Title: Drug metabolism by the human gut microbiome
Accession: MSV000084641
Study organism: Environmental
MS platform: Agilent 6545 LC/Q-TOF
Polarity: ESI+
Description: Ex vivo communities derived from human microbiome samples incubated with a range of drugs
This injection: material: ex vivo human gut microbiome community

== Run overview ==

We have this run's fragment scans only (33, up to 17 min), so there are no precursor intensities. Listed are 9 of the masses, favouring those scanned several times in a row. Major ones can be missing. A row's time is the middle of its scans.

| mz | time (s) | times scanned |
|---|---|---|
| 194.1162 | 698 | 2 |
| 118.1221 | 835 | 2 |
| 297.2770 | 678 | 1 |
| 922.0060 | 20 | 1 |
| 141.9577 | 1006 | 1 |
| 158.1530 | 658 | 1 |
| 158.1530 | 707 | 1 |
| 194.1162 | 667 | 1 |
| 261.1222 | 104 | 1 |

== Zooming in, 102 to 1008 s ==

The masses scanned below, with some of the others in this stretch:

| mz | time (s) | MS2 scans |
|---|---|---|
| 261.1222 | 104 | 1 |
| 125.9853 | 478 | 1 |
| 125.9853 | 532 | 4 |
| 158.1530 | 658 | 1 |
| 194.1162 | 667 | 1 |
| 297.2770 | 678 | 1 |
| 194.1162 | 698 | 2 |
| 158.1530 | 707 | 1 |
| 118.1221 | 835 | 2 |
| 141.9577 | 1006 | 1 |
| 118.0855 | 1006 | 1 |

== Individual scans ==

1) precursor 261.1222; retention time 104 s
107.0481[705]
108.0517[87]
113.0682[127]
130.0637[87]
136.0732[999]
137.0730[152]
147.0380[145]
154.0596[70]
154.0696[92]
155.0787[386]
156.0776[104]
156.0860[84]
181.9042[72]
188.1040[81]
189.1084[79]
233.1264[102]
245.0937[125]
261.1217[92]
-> Ion formula C14H17N2O3+; adduct and structure open. Much of the strong signal is not assigned to this ion.

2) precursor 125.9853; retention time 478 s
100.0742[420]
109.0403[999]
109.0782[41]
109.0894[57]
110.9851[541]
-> Reads as inorganic or metal-containing ion. This scan alone may not settle the call. Estimated probability 0.76.

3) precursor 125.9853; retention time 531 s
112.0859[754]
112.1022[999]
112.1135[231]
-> Reads as inorganic or metal-containing ion. This scan alone may not settle the call. Estimated probability 0.74.

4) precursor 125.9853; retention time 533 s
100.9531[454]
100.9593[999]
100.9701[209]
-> Reads as inorganic or metal-containing ion. This scan alone may not settle the call. Estimated probability 0.69.

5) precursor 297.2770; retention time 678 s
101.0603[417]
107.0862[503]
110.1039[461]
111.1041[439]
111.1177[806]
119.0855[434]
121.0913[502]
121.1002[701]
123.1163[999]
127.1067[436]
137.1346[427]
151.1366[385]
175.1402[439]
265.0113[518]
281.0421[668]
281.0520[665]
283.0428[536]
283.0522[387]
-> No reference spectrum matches. No confident formula. Small ions: 123.1163 C9H15+, 101.0603 C5H9O2+.

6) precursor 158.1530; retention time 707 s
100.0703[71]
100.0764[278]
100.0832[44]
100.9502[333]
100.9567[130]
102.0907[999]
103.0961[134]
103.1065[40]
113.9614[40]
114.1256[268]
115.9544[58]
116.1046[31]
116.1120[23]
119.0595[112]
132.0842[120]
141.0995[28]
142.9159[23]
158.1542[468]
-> C9H20NO+; most likely C9H19NO as [M+H]+. No structure assigned. This scan alone may not settle the call. Estimated probability 0.85.
Peak assignments:
  m/z 100.0764 C5H10NO+ (C4H10 lost)
  m/z 102.0907 C5H12NO+ (C4H8 lost)
  m/z 158.1542 C9H20NO+ (precursor)
Ranked candidates for C9H19NO [M+H]+:
  N-(2-methylpropyl)pentanamide, CCCCC(=O)NCC(C)C (5%)
  N,N-dibutylformamide, CCCCN(C=O)CCCC (3%)
  3-methyl-N-(2-methylpropyl)butanamide, CC(C)CNC(=O)CC(C)C (3%)
  other (89%)

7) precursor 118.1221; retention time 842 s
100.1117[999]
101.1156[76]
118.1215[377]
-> [M+H]+ of C6H15NO; best candidate, uncertain: N,N-Diethylethanolamine, CCN(CC)CCO. Estimated probability 0.53.
Peak assignments:
  m/z 100.1117 C6H14N+ (H2O lost)
  m/z 118.1215 C6H16NO+ (precursor)
Ranked candidates for C6H15NO [M+H]+:
  N,N-Diethylethanolamine, CCN(CC)CCO (53%)
  other (47%)

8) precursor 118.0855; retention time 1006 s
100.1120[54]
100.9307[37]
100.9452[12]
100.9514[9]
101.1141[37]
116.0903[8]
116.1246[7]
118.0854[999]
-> Tentative composition C5H12NO2+. This scan alone may not settle the call.

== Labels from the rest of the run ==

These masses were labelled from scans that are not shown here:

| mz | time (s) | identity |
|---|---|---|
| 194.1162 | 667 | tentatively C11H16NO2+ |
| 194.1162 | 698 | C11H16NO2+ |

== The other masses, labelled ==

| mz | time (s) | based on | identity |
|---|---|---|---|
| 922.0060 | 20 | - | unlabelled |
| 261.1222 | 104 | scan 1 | probably C14H17N2O3+ (the spectrum may be mixed) |
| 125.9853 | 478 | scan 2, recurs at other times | probably an inorganic or metal-containing ion (perhaps background, or a peak's tail) |
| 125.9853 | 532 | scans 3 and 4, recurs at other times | probably an inorganic or metal-containing ion (perhaps background, or a peak's tail) |
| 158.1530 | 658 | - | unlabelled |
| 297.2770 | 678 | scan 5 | unlabelled |
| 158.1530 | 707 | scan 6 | probably C9H19NO [M+H]+ |
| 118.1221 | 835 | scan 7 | tentatively N,N-Diethylethanolamine, C6H15NO [M+H]+, usually a lab contaminant |
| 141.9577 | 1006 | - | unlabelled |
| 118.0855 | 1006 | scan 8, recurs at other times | tentatively C5H12NO2+ (perhaps background, or a peak's tail) |